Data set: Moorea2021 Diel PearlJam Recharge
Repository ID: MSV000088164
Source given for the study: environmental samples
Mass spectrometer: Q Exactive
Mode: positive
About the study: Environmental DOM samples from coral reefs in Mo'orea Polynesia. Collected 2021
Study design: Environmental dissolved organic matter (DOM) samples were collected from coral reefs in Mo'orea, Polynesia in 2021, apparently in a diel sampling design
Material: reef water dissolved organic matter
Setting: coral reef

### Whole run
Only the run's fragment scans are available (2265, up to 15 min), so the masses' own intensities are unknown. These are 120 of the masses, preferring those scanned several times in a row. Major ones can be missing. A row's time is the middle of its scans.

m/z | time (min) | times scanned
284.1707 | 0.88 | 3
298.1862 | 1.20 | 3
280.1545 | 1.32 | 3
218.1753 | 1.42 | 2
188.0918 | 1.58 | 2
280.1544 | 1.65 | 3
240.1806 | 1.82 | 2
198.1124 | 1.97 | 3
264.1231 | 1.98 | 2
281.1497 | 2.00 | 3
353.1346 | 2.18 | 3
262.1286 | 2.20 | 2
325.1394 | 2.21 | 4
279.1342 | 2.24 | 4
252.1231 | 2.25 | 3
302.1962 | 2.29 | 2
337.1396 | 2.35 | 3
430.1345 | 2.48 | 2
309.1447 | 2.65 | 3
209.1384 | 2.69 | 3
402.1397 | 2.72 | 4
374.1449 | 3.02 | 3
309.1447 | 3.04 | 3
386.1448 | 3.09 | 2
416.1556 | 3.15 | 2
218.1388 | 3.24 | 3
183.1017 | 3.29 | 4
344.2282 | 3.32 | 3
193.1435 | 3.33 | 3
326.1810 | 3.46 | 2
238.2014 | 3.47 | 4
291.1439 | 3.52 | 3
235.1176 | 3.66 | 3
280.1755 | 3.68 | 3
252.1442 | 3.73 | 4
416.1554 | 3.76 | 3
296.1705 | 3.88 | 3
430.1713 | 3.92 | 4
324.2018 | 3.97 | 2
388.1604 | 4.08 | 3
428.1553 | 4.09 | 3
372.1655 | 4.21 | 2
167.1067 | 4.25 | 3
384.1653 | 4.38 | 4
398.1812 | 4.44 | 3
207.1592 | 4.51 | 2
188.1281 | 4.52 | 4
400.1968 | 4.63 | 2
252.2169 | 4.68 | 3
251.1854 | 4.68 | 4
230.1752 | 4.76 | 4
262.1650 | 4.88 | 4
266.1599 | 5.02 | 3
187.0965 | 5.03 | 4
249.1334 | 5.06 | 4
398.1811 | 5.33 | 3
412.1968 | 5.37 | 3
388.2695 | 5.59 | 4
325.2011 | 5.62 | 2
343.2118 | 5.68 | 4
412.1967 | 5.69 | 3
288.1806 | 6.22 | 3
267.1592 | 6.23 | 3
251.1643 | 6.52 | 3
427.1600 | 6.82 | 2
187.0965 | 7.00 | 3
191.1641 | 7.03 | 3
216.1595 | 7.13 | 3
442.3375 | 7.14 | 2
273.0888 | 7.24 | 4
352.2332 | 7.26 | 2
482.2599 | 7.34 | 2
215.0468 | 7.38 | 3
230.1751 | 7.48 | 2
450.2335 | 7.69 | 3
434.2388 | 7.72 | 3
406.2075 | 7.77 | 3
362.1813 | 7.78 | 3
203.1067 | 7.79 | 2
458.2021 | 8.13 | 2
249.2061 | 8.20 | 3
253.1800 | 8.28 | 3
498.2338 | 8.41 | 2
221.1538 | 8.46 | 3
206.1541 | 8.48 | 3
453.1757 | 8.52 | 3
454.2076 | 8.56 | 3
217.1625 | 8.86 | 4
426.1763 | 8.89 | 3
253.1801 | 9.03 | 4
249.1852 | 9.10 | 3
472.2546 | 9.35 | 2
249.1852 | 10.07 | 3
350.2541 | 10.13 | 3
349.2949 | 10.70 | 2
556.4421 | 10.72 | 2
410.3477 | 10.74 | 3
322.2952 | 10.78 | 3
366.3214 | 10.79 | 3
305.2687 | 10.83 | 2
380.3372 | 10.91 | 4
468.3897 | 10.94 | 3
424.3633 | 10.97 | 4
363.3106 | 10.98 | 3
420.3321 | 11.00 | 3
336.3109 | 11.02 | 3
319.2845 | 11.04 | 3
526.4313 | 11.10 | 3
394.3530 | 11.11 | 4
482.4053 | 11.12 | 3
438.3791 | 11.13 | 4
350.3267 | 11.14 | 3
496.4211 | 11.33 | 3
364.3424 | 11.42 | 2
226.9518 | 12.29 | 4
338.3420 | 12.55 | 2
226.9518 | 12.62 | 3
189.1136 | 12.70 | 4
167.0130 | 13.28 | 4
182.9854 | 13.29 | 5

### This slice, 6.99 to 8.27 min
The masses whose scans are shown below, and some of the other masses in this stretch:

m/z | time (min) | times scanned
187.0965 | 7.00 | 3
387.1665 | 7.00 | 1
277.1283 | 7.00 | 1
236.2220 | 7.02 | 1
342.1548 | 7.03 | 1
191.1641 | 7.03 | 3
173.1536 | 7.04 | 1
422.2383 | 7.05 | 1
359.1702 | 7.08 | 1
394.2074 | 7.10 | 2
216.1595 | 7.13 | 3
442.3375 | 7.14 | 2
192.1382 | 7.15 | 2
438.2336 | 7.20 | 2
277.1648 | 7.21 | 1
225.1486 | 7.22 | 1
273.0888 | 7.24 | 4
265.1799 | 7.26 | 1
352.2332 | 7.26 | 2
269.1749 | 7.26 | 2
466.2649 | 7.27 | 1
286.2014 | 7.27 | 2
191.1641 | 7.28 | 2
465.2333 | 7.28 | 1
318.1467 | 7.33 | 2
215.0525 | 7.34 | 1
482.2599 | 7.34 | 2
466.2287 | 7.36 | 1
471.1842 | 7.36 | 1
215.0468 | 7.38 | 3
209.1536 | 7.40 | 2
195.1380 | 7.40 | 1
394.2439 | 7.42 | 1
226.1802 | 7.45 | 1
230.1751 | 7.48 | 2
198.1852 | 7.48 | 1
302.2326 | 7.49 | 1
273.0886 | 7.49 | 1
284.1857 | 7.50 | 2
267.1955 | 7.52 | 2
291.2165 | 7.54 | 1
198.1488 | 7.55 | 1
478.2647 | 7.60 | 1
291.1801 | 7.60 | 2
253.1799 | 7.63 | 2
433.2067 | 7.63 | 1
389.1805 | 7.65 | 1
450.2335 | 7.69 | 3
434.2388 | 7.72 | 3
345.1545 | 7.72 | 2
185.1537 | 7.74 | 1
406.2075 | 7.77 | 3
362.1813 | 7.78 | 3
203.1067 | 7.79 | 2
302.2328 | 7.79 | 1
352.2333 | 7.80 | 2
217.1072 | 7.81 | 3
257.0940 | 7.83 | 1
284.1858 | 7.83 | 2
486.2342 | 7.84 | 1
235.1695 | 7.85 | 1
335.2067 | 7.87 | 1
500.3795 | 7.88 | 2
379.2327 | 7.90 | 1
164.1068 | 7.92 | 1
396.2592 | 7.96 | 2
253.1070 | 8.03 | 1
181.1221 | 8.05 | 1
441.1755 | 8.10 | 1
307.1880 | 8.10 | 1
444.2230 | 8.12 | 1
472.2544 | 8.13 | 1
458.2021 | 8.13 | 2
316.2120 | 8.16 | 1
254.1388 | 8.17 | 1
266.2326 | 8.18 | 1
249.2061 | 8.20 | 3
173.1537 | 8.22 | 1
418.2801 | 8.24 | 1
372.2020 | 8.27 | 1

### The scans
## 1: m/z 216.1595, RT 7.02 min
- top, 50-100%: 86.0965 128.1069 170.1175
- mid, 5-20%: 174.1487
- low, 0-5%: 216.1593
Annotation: Ethyl 3-(N-butylacetamido)propionate, CCCCN(CCC(=O)OCC)C(C)=O; C11H21NO3, [M+H]+. No standard was run. Likely class: Carboxylic acids and derivatives.
Assigned peaks:
  86.0965 C5H12N+
  128.1069 C7H14NO+ (*CN(CCCC)C(C)=O)
  170.1175 C9H16NO2+ loss of C2H6O
  174.1487 C9H20NO2+ loss of C2H2O
  216.1593 C11H22NO3+ precursor
Ranked candidates for C11H21NO3 [M+H]+:
  Ethyl 3-(N-butylacetamido)propionate, CCCCN(CCC(=O)OCC)C(C)=O 96%
  none of these 4%

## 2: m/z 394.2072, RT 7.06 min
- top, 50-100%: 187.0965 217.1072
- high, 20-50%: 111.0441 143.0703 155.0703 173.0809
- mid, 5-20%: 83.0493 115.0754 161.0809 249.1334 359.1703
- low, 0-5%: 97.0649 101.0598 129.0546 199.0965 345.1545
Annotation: Ion C17H32NO9+, likely [M+NH4]+ of C17H28O9; structure open.
Assigned peaks:
  83.0493 C5H7O+
  111.0441 C6H7O2+
  115.0754 C6H11O2+
  129.0546 C6H9O3+
  143.0703 C7H11O3+
  155.0703 C8H11O3+
  161.0809 C7H13O4+
  173.0809 C8H13O4+
  187.0965 C9H15O4+
  217.1072 C10H17O5+
  249.1334 C11H21O6+
  359.1703 C17H27O8+ loss of H2O + NH3
Ranked candidates for C17H28O9 [M+NH4]+:
  COC(=O)CCCCC(=O)OCCOCCOC(=O)CCCCC(=O)O (in silico) 14%
  none of these 86%

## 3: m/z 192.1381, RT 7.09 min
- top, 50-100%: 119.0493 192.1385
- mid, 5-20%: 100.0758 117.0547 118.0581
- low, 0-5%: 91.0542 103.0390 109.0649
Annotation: Ion formula C12H18NO+; adduct and structure open.
Assigned peaks:
  100.0758 C5H10NO+ loss of C7H8
  119.0493 C8H7O+ loss of C4H11N
  192.1385 C12H18NO+ precursor

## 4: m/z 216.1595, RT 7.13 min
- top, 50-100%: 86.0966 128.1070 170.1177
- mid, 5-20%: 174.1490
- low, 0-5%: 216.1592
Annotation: Ethyl 3-(N-butylacetamido)propionate, CCCCN(CCC(=O)OCC)C(C)=O; C11H21NO3, [M+H]+. No standard was run.
Assigned peaks:
  86.0966 C5H12N+
  128.1070 C7H14NO+ (*CN(CCCC)C(C)=O)
  170.1177 C9H16NO2+ loss of C2H6O
  174.1490 C9H20NO2+ loss of C2H2O
  216.1592 C11H22NO3+ precursor
Ranked candidates for C11H21NO3 [M+H]+:
  Ethyl 3-(N-butylacetamido)propionate, CCCCN(CCC(=O)OCC)C(C)=O 96%
  none of these 4%

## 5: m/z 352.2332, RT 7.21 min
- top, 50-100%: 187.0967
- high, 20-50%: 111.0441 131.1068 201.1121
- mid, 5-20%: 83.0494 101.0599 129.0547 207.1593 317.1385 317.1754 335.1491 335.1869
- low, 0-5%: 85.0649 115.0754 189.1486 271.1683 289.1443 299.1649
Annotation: Ion C16H34NO7+, likely [M+NH4]+ of C16H30O7; structure open.
Assigned peaks:
  83.0494 C5H7O+
  85.0649 C5H9O+
  101.0599 C5H9O2+
  111.0441 C6H7O2+
  129.0547 C6H9O3+
  131.1068 C7H15O2+
  187.0967 C9H15O4+
  189.1486 C10H21O3+
  207.1593 C10H23O4+

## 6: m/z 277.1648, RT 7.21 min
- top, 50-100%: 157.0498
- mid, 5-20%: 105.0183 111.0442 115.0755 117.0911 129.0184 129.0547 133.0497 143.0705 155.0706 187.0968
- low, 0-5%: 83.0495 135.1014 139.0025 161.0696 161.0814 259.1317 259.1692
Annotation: Best ion formula, uncertain: C13H25O6+. Some main peaks are unassigned, so the spectrum may be mixed.

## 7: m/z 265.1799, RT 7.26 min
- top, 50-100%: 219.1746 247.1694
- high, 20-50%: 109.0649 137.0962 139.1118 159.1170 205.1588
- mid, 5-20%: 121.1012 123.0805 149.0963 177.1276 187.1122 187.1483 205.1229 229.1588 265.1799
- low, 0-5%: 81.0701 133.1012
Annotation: Level 3: related to the [M+H-H2O]+ ion of 5-(6-Methyl-6-hydroxyheptyl)furan-2(5H)-one, CC(C)(O)CCCCCC1C=CC(=O)O1, with +C4H6O (+70.0419 Da). Ion formula C16H25O3+. The link is tentative.
Assigned peaks:
  81.0701 C6H9+
  109.0649 C7H9O+
  121.1012 C9H13+
  133.1012 C10H13+
  137.0962 C9H13O+
  139.1118 C9H15O+
  149.0963 C10H13O+
  159.1170 C12H15+
  177.1276 C12H17O+ loss of C4H8O2
  187.1122 C13H15O+
  205.1229 C13H17O2+ loss of C3H8O
  205.1588 C14H21O+ loss of C2H4O2
  219.1746 C15H23O+ loss of CH2O2
  229.1588 C16H21O+ loss of 2 H2O
  247.1694 C16H23O2+ loss of H2O
  265.1799 C16H25O3+ precursor

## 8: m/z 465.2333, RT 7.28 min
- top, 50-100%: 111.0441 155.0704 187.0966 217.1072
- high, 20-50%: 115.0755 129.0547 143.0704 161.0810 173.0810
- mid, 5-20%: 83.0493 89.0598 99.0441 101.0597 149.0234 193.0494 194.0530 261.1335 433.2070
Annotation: Ion C21H37O11+, likely [M+H]+ of C21H36O11; structure open. Likely class: Carboxylic acids and derivatives.
Assigned peaks:
  83.0493 C5H7O+
  89.0598 C4H9O2+
  99.0441 C5H7O2+
  101.0597 C5H9O2+
  111.0441 C6H7O2+
  115.0755 C6H11O2+
  129.0547 C6H9O3+
  143.0704 C7H11O3+
  149.0234 C8H5O3+
  155.0704 C8H11O3+
  161.0810 C7H13O4+
  173.0810 C8H13O4+
  187.0966 C9H15O4+
  193.0494 C10H9O4+
  217.1072 C10H17O5+
  261.1335 C12H21O6+
  433.2070 C20H33O10+ loss of CH4O

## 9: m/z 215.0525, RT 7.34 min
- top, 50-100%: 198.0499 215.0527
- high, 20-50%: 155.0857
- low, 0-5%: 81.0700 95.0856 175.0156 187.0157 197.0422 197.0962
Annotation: Best ion formula, uncertain: C13H11OS+.
Assigned peaks:
  155.0857 C12H11+ loss of COS
  198.0499 C13H10S+•
  215.0527 C13H11OS+ precursor
Ranked candidates for C13H10OS [M+H]+:
  9H-thioxanthene 10-oxide, O=S1c2ccccc2Cc2ccccc21 22%
  1-methyldibenzothiophene 5-oxide, Cc1cccc2c1-c1ccccc1S2=O 4%
  none of these 74%

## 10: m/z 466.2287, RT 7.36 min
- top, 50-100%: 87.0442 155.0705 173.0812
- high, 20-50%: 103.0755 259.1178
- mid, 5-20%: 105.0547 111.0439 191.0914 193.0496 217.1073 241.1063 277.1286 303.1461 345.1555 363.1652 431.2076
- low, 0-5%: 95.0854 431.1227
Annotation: Ion C20H36NO11+, likely [M+NH4]+ of C20H32O11; structure open.
Assigned peaks:
  87.0442 C4H7O2+
  95.0854 C7H11+
  103.0755 C5H11O2+
  105.0547 C4H9O3+
  111.0439 C6H7O2+
  155.0705 C8H11O3+
  173.0812 C8H13O4+
  191.0914 C8H15O5+
  193.0496 C10H9O4+
  217.1073 C10H17O5+
  259.1178 C12H19O6+
  277.1286 C12H21O7+
  345.1555 C16H25O8+
  363.1652 C16H27O9+

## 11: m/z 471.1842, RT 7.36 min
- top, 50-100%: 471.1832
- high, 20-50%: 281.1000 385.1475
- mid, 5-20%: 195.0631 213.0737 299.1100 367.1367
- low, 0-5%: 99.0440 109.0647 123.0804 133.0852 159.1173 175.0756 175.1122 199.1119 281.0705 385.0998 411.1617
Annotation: Comes out with scan 10, and together they fit one molecule, C20H32O11, as [M+NH4]+ there and [M+Na]+ here. Likely CC(O)CC(=O)OC(C)CC(=O)OC(C)CC(=O)OC(C)CC(=O)OC(C)CC(=O)O (C20H32O11, [M+Na]+).
Assigned peaks:
  99.0440 C5H7O2+
  109.0647 C7H9O+
  123.0804 C8H11O+
  133.0852 C6H13O3+ (*C(C)OC(=O)CC(C)O)
  159.1173 C12H15+
  175.0756 C11H11O2+
  175.1122 C12H15O+
  195.0631 C8H12NaO4+
  199.1119 C14H15O+
  213.0737 C8H14NaO5+
  281.1000 C12H18NaO6+
  299.1100 C12H20NaO7+
  367.1367 C16H24NaO8+
  385.1475 C16H26NaO9+ loss of C4H6O2
  411.1617 C18H28NaO9+ loss of C2H4O2
  471.1832 C20H32NaO11+ precursor
Ranked candidates for C20H32O11 [M+Na]+:
  CC(O)CC(=O)OC(C)CC(=O)OC(C)CC(=O)OC(C)CC(=O)OC(C)CC(=O)O 76%
  none of these 24%

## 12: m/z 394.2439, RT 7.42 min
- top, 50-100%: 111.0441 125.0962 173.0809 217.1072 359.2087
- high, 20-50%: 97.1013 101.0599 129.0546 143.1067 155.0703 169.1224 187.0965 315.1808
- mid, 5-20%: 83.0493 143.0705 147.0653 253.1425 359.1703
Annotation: Ion C18H36NO8+, likely [M+NH4]+ of C18H32O8; structure open.
Assigned peaks:
  83.0493 C5H7O+
  97.1013 C7H13+
  101.0599 C5H9O2+
  111.0441 C6H7O2+
  125.0962 C8H13O+
  129.0546 C6H9O3+
  143.0705 C7H11O3+
  143.1067 C8H15O2+
  147.0653 C6H11O4+
  155.0703 C8H11O3+
  169.1224 C10H17O2+
  173.0809 C8H13O4+
  187.0965 C9H15O4+
  217.1072 C10H17O5+
  315.1808 C16H27O6+

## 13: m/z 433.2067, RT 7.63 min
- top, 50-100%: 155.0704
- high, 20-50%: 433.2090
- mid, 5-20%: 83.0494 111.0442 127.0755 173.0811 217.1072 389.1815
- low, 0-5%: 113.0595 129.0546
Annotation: Ion formula C20H33O10+; adduct and structure open.
Assigned peaks:
  83.0494 C5H7O+
  111.0442 C6H7O2+
  127.0755 C7H11O2+
  129.0546 C6H9O3+
  155.0704 C8H11O3+
  173.0811 C8H13O4+
  217.1072 C10H17O5+
  389.1815 C18H29O9+ loss of C2H4O
  433.2090 C20H33O10+ precursor

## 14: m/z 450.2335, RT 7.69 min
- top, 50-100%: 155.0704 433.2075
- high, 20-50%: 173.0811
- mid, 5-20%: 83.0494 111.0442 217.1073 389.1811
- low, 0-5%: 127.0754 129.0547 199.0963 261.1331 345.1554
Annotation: Likely 1,4,7,14,17,20-hexaoxacyclohexacosane-8,13,21,26-tetrone, O=C1CCCCC(=O)OCCOCCOC(=O)CCCCC(=O)OCCOCCO1 (C20H32O10, [M+NH4]+).
Assigned peaks:
  83.0494 C5H7O+
  111.0442 C6H7O2+
  155.0704 C8H11O3+
  173.0811 C8H13O4+
  217.1073 C10H17O5+
  389.1811 C18H29O9+ loss of C2H7NO
  433.2075 C20H33O10+ loss of NH3
Ranked candidates for C20H32O10 [M+NH4]+:
  1,4,7,14,17,20-hexaoxacyclohexacosane-8,13,21,26-tetrone, O=C1CCCCC(=O)OCCOCCOC(=O)CCCCC(=O)OCCOCCO1 73%
  none of these 27%

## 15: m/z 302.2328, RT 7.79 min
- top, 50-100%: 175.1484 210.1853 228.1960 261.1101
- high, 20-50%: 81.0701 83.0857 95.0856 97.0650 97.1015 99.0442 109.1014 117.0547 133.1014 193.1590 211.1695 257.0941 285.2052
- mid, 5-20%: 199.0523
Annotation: Ion formula C16H32NO4+; adduct and structure open.
Assigned peaks:
  81.0701 C6H9+
  83.0857 C6H11+
  95.0856 C7H11+
  97.0650 C6H9O+
  97.1015 C7H13+
  99.0442 C5H7O2+
  109.1014 C8H13+
  117.0547 C5H9O3+
  133.1014 C10H13+
  175.1484 C13H19+
  193.1590 C13H21O+
  210.1853 C13H24NO+ loss of C3H8O3
  211.1695 C13H23O2+ loss of C3H9NO2
  228.1960 C13H26NO2+ loss of C3H6O2

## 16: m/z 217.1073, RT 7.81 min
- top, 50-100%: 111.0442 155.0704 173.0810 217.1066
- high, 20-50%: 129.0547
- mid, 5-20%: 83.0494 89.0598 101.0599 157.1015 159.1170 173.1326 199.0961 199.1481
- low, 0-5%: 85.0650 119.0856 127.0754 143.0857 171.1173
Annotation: Ion formula C10H17O5+; adduct and structure open. Possibly formed in the source.
Assigned peaks:
  83.0494 C5H7O+
  89.0598 C4H9O2+
  101.0599 C5H9O2+
  111.0442 C6H7O2+
  127.0754 C7H11O2+ loss of C3H6O3
  129.0547 C6H9O3+ loss of C4H8O2
  155.0704 C8H11O3+ loss of C2H6O2
  173.0810 C8H13O4+ loss of C2H4O
  199.0961 C10H15O4+ loss of H2O
  217.1066 C10H17O5+ precursor

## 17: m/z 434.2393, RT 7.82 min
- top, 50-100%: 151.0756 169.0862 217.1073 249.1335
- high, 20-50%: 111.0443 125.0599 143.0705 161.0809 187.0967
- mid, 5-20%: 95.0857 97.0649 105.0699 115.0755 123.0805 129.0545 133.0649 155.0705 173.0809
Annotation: Ion C20H36NO9+, likely [M+NH4]+ of C20H32O9; structure open.
Assigned peaks:
  95.0857 C7H11+
  97.0649 C6H9O+
  105.0699 C8H9+
  111.0443 C6H7O2+
  115.0755 C6H11O2+
  123.0805 C8H11O+
  125.0599 C7H9O2+
  129.0545 C6H9O3+
  133.0649 C9H9O+
  143.0705 C7H11O3+
  151.0756 C9H11O2+
  155.0705 C8H11O3+
  161.0809 C7H13O4+
  169.0862 C9H13O3+
  173.0809 C8H13O4+
  187.0967 C9H15O4+
  217.1073 C10H17O5+
  249.1335 C11H21O6+

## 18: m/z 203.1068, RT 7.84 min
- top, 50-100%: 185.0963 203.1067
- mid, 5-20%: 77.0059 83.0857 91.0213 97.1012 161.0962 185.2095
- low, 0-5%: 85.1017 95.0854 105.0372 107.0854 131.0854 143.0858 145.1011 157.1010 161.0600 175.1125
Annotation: Ion formula C13H15O2+; adduct and structure open.
Assigned peaks:
  83.0857 C6H11+
  95.0854 C7H11+
  107.0854 C8H11+ loss of C5H4O2
  131.0854 C10H11+ loss of C3H4O2
  143.0858 C11H11+ loss of C2H4O2
  145.1011 C11H13+ loss of C2H2O2
  157.1010 C12H13+ loss of CH2O2
  161.0600 C10H9O2+ loss of C3H6
  161.0962 C11H13O+ loss of C2H2O
  175.1125 C12H15O+ loss of CO
  185.0963 C13H13O+ loss of H2O
  203.1067 C13H15O2+ precursor

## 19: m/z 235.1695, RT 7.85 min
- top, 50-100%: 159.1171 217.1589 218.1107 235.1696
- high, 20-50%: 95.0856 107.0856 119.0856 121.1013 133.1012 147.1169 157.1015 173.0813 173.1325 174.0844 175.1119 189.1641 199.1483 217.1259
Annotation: Ion formula C15H23O2+; adduct and structure open.
Assigned peaks:
  95.0856 C7H11+
  107.0856 C8H11+
  119.0856 C9H11+
  121.1013 C9H13+
  133.1012 C10H13+
  147.1169 C11H15+ loss of C4H8O2
  157.1015 C12H13+
  159.1171 C12H15+ loss of C3H8O2
  173.1325 C13H17+ loss of C2H6O2
  175.1119 C12H15O+ loss of C3H8O
  189.1641 C14H21+ loss of CH2O2
  199.1483 C15H19+ loss of 2 H2O
  217.1589 C15H21O+ loss of H2O
  235.1696 C15H23O2+ precursor

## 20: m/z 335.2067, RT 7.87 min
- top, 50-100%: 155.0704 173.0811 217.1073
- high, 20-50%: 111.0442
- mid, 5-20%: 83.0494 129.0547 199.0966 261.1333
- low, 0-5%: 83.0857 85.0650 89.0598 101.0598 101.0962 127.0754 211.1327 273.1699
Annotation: Ion C16H31O7+, likely [M+H]+ of C16H30O7; structure open.
Assigned peaks:
  83.0494 C5H7O+
  101.0598 C5H9O2+
  101.0962 C6H13O+
  111.0442 C6H7O2+
  129.0547 C6H9O3+
  155.0704 C8H11O3+
  173.0811 C8H13O4+
  217.1073 C10H17O5+
  261.1333 C12H21O6+ loss of C4H10O

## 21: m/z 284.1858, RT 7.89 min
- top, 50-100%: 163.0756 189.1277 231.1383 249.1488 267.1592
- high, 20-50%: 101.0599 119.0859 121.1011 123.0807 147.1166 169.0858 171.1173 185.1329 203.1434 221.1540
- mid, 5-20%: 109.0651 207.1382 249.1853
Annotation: Ion formula C15H26NO4+; adduct and structure open.
Assigned peaks:
  101.0599 C5H9O2+
  109.0651 C7H9O+
  119.0859 C9H11+
  121.1011 C9H13+
  123.0807 C8H11O+
  147.1166 C11H15+
  169.0858 C9H13O3+
  171.1173 C13H15+
  185.1329 C14H17+
  189.1277 C13H17O+
  203.1434 C14H19O+
  207.1382 C13H19O2+ loss of C2H7NO2
  221.1540 C14H21O2+ loss of CH5NO2
  231.1383 C15H19O2+ loss of 2 H2O + NH3
  249.1488 C15H21O3+ loss of H2O + NH3
  267.1592 C15H23O4+ loss of NH3

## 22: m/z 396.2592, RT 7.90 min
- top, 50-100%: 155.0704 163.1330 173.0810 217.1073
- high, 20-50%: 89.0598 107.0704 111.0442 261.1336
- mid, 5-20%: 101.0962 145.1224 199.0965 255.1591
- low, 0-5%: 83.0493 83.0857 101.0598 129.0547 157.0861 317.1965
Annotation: Ion C18H38NO8+, likely [M+NH4]+ of C18H34O8; structure open.
Assigned peaks:
  83.0493 C5H7O+
  89.0598 C4H9O2+
  101.0962 C6H13O+
  107.0704 C4H11O3+
  111.0442 C6H7O2+
  129.0547 C6H9O3+
  145.1224 C8H17O2+
  155.0704 C8H11O3+
  157.0861 C8H13O3+
  163.1330 C8H19O3+
  173.0810 C8H13O4+
  199.0965 C10H15O4+
  217.1073 C10H17O5+
Ranked candidates for C18H34O8 [M+NH4]+:
  CCCCOCCOCCOC(=O)CCCCC(=O)OCCOCCO (in silico) 19%
  none of these 81%

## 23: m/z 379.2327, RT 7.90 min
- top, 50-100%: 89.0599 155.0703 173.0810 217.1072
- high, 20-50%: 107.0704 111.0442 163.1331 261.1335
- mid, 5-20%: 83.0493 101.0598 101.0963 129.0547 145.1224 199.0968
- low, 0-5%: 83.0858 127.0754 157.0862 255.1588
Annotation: Comes out with scan 22, and together they fit one molecule, C18H34O8, as [M+NH4]+ there and [M+H]+ here. So this ion is probably C18H35O8+.
Assigned peaks:
  83.0493 C5H7O+
  83.0858 C6H11+
  89.0599 C4H9O2+
  101.0598 C5H9O2+
  101.0963 C6H13O+
  107.0704 C4H11O3+
  111.0442 C6H7O2+
  129.0547 C6H9O3+
  145.1224 C8H17O2+
  155.0703 C8H11O3+
  157.0862 C8H13O3+
  163.1331 C8H19O3+
  173.0810 C8H13O4+
  199.0968 C10H15O4+
  217.1072 C10H17O5+
  261.1335 C12H21O6+
Ranked candidates for C18H34O8 [M+H]+:
  CCCCOCCOCCOC(=O)CCCCC(=O)OCCOCCO (in silico) 17%
  CCCCOCCOCCOCCOCCOC(=O)CCCCC(=O)O 4%
  none of these 79%

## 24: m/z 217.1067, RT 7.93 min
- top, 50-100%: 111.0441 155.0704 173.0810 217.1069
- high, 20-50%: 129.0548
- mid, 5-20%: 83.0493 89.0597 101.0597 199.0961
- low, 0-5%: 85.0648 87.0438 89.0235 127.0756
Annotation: Ion formula C10H17O5+; adduct and structure open. Possibly formed in the source.
Assigned peaks:
  83.0493 C5H7O+
  89.0597 C4H9O2+
  101.0597 C5H9O2+
  111.0441 C6H7O2+
  127.0756 C7H11O2+ loss of C3H6O3
  129.0548 C6H9O3+ loss of C4H8O2
  155.0704 C8H11O3+ loss of C2H6O2
  173.0810 C8H13O4+ loss of C2H4O
  199.0961 C10H15O4+ loss of H2O
  217.1069 C10H17O5+ precursor

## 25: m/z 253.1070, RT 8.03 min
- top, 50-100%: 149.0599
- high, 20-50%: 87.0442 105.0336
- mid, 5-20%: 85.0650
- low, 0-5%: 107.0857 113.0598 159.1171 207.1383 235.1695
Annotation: Ion C13H17O5+, likely [M+H]+ of C13H16O5; structure open.
Assigned peaks:
  85.0650 C5H9O+
  87.0442 C4H7O2+
  105.0336 C7H5O+
  149.0599 C9H9O2+
Ranked candidates for C13H16O5 [M+H]+:
  2-(2-acetyloxyethoxy)ethyl benzoate, CC(=O)OCCOCCOC(=O)c1ccccc1 (in silico) 17%
  2-hydroxyethyl 2-(2-phenyl-1,3-dioxolan-2-yl)acetate, O=C(CC1(c2ccccc2)OCCO1)OCCO 5%
  none of these 78%

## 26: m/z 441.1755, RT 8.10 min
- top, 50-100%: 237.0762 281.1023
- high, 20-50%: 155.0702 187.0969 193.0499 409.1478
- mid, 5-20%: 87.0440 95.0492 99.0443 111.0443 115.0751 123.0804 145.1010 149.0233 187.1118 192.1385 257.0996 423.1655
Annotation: Ion C21H29O10+, likely [M+H]+ of C21H28O10; structure open.
Assigned peaks:
  87.0440 C4H7O2+
  95.0492 C6H7O+
  99.0443 C5H7O2+
  111.0443 C6H7O2+
  115.0751 C6H11O2+
  123.0804 C8H11O+
  145.1010 C11H13+
  149.0233 C8H5O3+
  155.0702 C8H11O3+
  187.0969 C9H15O4+
  187.1118 C13H15O+
  193.0499 C10H9O4+
  237.0762 C12H13O5+
  281.1023 C14H17O6+
  423.1655 C21H27O9+ loss of H2O

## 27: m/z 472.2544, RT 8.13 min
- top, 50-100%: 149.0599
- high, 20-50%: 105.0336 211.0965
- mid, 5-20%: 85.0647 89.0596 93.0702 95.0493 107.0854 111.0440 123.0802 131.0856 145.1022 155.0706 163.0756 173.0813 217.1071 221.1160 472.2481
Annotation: Best ion formula, uncertain: C23H38NO9+.
Assigned peaks:
  85.0647 C5H9O+
  89.0596 C4H9O2+
  93.0702 C7H9+
  95.0493 C6H7O+
  105.0336 C7H5O+
  107.0854 C8H11+
  111.0440 C6H7O2+
  123.0802 C8H11O+
  131.0856 C10H11+
  145.1022 C11H13+
  149.0599 C9H9O2+
  155.0706 C8H11O3+
  163.0756 C10H11O2+
  173.0813 C8H13O4+
  211.0965 C11H15O4+
  217.1071 C10H17O5+

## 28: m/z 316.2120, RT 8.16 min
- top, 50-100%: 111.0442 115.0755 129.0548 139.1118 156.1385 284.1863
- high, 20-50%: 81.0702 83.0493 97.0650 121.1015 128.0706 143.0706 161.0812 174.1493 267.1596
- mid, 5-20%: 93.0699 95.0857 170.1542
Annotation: Ion formula C16H30NO5+; adduct and structure open.
Assigned peaks:
  81.0702 C6H9+
  83.0493 C5H7O+
  93.0699 C7H9+
  95.0857 C7H11+
  97.0650 C6H9O+
  111.0442 C6H7O2+
  115.0755 C6H11O2+
  121.1015 C9H13+
  129.0548 C6H9O3+
  139.1118 C9H15O+
  143.0706 C7H11O3+
  156.1385 C9H18NO+
  161.0812 C7H13O4+
  170.1542 C10H20NO+
  174.1493 C9H20NO2+
  267.1596 C15H23O4+
  284.1863 C15H26NO4+ loss of CH4O

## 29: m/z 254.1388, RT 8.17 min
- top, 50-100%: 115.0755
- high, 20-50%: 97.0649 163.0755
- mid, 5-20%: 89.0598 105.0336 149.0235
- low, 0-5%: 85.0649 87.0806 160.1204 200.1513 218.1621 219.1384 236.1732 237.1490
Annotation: Ion C13H20NO4+, likely [M+NH4]+ of C13H16O4; structure open.
Assigned peaks:
  89.0598 C4H9O2+
  97.0649 C6H9O+
  105.0336 C7H5O+
  115.0755 C6H11O2+
  163.0755 C10H11O2+ loss of C3H9NO2

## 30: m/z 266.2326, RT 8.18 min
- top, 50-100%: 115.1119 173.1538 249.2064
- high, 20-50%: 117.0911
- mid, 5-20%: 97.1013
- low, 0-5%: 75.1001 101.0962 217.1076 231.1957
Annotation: Likely Tri(propylene glycol) butyl ether, CCCCOCC(C)OCC(C)OCC(C)O (C13H28O4, [M+NH4]+). Likely class: Organooxygen compounds.
Assigned peaks:
  97.1013 C7H13+
  101.0962 C6H13O+
  115.1119 C7H15O+ (*C(C)COCCCC)
  117.0911 C6H13O2+ (*CC(C)OCC(C)O)
  173.1538 C10H21O2+ (*C(C)COC(C)COCCCC)
  249.2064 C13H29O4+ loss of NH3
Ranked candidates for C13H28O4 [M+NH4]+:
  Tri(propylene glycol) butyl ether, CCCCOCC(C)OCC(C)OCC(C)O 71%
  3-[3-(3-butoxypropoxy)propoxy]propan-1-ol, CCCCOCCCOCCCOCCCO 8%
  none of these 21%

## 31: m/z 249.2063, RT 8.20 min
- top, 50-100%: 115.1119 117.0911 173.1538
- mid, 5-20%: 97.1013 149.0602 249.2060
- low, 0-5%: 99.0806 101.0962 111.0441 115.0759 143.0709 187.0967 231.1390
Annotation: Comes out with scan 30, and the two masses fit one molecule, C13H28O4, as [M+NH4]+ there and [M+H]+ here. So this ion is probably C13H29O4+.
Assigned peaks:
  97.1013 C7H13+
  101.0962 C6H13O+
  115.0759 C6H11O2+
  115.1119 C7H15O+
  117.0911 C6H13O2+
  173.1538 C10H21O2+ loss of C3H8O2
  249.2060 C13H29O4+ precursor

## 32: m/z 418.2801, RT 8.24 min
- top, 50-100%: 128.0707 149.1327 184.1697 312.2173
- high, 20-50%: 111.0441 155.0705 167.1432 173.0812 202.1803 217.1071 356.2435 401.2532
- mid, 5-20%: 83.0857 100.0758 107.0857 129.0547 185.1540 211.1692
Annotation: Ion formula C21H40NO7+; adduct and structure open.
Assigned peaks:
  83.0857 C6H11+
  100.0758 C5H10NO+
  107.0857 C8H11+
  111.0441 C6H7O2+
  128.0707 C6H10NO2+
  129.0547 C6H9O3+
  149.1327 C11H17+
  155.0705 C8H11O3+
  167.1432 C11H19O+
  173.0812 C8H13O4+
  184.1697 C11H22NO+
  185.1540 C11H21O2+
  202.1803 C11H24NO2+
  211.1692 C13H23O2+
  217.1071 C10H17O5+
  312.2173 C17H30NO4+
  356.2435 C19H34NO5+ loss of C2H6O2
  401.2532 C21H37O7+ loss of NH3

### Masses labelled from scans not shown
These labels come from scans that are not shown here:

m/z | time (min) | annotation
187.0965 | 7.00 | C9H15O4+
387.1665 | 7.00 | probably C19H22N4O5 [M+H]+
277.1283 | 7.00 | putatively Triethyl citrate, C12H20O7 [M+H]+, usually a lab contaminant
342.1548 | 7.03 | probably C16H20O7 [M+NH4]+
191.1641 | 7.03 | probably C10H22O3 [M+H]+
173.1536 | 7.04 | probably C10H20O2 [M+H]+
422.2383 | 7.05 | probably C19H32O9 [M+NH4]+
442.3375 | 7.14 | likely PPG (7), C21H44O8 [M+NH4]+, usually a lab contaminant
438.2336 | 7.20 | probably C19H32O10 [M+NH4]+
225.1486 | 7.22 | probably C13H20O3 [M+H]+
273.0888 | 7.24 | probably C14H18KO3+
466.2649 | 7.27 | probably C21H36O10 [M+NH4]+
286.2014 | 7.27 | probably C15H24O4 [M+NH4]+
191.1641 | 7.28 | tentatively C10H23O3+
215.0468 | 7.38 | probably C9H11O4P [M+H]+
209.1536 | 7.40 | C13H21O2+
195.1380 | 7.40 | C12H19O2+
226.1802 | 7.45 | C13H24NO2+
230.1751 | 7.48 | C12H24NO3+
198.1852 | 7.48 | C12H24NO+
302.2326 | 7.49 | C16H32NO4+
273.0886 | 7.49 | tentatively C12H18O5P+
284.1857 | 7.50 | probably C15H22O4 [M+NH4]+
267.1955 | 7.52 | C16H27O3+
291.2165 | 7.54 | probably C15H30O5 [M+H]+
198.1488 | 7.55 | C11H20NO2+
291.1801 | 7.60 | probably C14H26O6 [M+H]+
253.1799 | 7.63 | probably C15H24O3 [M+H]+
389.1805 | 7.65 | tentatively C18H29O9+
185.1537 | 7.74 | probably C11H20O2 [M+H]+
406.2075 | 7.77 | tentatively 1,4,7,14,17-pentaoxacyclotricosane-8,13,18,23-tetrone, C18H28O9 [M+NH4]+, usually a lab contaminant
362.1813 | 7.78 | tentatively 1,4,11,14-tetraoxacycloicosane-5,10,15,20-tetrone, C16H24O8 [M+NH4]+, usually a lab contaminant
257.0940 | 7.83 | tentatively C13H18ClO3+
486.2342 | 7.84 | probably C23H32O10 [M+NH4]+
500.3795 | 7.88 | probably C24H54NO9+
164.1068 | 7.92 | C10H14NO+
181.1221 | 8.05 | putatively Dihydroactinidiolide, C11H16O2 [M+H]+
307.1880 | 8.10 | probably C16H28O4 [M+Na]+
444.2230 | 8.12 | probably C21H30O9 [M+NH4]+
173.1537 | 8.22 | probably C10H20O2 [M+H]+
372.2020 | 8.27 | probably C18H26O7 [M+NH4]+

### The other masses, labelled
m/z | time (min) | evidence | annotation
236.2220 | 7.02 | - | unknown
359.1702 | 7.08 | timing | probably [M+H-H2O]+ of the molecule that gives 394.2074 (C17H28O9)
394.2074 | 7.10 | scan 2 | probably C17H28O9 [M+NH4]+
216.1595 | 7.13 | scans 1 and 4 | Ethyl 3-(N-butylacetamido)propionate, C11H21NO3 [M+H]+
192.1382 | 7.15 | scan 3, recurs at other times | C12H18NO+ (perhaps background, or a peak's tail)
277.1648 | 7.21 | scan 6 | tentatively C13H25O6+ (the spectrum may be mixed)
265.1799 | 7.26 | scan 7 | C16H25O3+
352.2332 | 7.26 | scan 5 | probably C16H30O7 [M+NH4]+
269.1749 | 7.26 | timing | probably [M+H]+ of the molecule that gives 286.2014 (C15H24O4)
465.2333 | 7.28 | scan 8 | probably C21H36O11 [M+H]+
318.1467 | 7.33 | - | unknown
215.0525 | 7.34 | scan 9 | tentatively C13H11OS+
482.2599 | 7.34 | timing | probably [M+NH4]+ of the molecule that gives 465.2333 (C21H36O11)
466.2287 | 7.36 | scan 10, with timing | probably [M+NH4]+ of the molecule that gives 471.1842 (C20H32O11)
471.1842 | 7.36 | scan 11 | likely CC(O)CC(=O)OC(C)CC(=O)OC(C)CC(=O)OC(C)CC(=O)OC(C)CC(=O)O, C20H32O11 [M+Na]+
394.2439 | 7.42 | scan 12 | probably C18H32O8 [M+NH4]+
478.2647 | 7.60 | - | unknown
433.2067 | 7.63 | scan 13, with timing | probably [M+H]+ of the molecule that gives 450.2335 (C20H32O10), usually a lab contaminant
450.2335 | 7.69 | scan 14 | likely 1,4,7,14,17,20-hexaoxacyclohexacosane-8,13,21,26-tetrone, C20H32O10 [M+NH4]+, usually a lab contaminant
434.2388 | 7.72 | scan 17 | probably C20H32O9 [M+NH4]+
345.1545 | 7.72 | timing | probably [M+H]+ of the molecule that gives 362.1813 (C16H24O8), usually a lab contaminant
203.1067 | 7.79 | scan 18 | C13H15O2+
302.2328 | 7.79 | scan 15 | C16H32NO4+
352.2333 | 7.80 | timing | probably [M+NH4]+ of the molecule that gives 335.2067 (C16H30O7)
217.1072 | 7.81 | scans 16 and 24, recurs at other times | C10H17O5+ (perhaps background, or a peak's tail)
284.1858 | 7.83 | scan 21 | C15H26NO4+
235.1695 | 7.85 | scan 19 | C15H23O2+
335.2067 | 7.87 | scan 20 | probably C16H30O7 [M+H]+
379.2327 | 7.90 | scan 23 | probably C18H34O8 [M+H]+
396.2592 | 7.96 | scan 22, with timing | probably [M+NH4]+ of the molecule that gives 379.2327 (C18H34O8)
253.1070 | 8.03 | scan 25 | probably C13H16O5 [M+H]+
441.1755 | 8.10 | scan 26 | probably C21H28O10 [M+H]+
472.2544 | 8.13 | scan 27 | tentatively C23H38NO9+
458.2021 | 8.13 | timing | probably [M+NH4]+ of the molecule that gives 441.1755 (C21H28O10)
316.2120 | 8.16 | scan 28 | C16H30NO5+
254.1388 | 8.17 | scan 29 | probably C13H16O4 [M+NH4]+
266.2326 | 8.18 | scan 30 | likely Tri(propylene glycol) butyl ether, C13H28O4 [M+NH4]+, usually a lab contaminant
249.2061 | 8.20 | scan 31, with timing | probably [M+H]+ of the molecule that gives 266.2326 (likely Tri(propylene glycol) butyl ether), usually a lab contaminant
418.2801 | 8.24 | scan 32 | C21H40NO7+

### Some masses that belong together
- At 7.10 min, 2 masses probably come from one molecule, C17H28O9: 394.2074 [M+NH4]+ and 359.1702 [M+H-H2O]+.
- At 7.27 min, 2 masses probably come from one molecule, C15H24O4: 286.2014 [M+NH4]+ and 269.1749 [M+H]+.
- At 7.28 min, 2 masses probably come from one molecule, C21H36O11: 465.2333 [M+H]+ and 482.2599 [M+NH4]+.
- At 7.36 min, 2 masses probably come from one molecule, likely CC(O)CC(=O)OC(C)CC(=O)OC(C)CC(=O)OC(C)CC(=O)OC(C)CC(=O)O (C20H32O11): 471.1842 [M+Na]+ and 466.2287 [M+NH4]+.
- At 7.69 min, 2 masses probably come from one molecule, likely 1,4,7,14,17,20-hexaoxacyclohexacosane-8,13,21,26-tetrone (C20H32O10), usually a lab contaminant: 450.2335 [M+NH4]+ and 433.2067 [M+H]+.
- At 7.78 min, 2 masses probably come from one molecule, tentatively 1,4,11,14-tetraoxacycloicosane-5,10,15,20-tetrone (C16H24O8), usually a lab contaminant: 362.1813 [M+NH4]+ and 345.1545 [M+H]+.
- At 7.87 min, 2 masses probably come from one molecule, C16H30O7: 335.2067 [M+H]+ and 352.2333 [M+NH4]+.
- At 7.90 min, 2 masses probably come from one molecule, C18H34O8: 379.2327 [M+H]+ and 396.2592 [M+NH4]+.
- At 8.10 min, 2 masses probably come from one molecule, C21H28O10: 441.1755 [M+H]+ and 458.2021 [M+NH4]+.
- At 8.18 min, 2 masses probably come from one molecule, likely Tri(propylene glycol) butyl ether (C13H28O4), usually a lab contaminant: 266.2326 [M+NH4]+ and 249.2061 [M+H]+.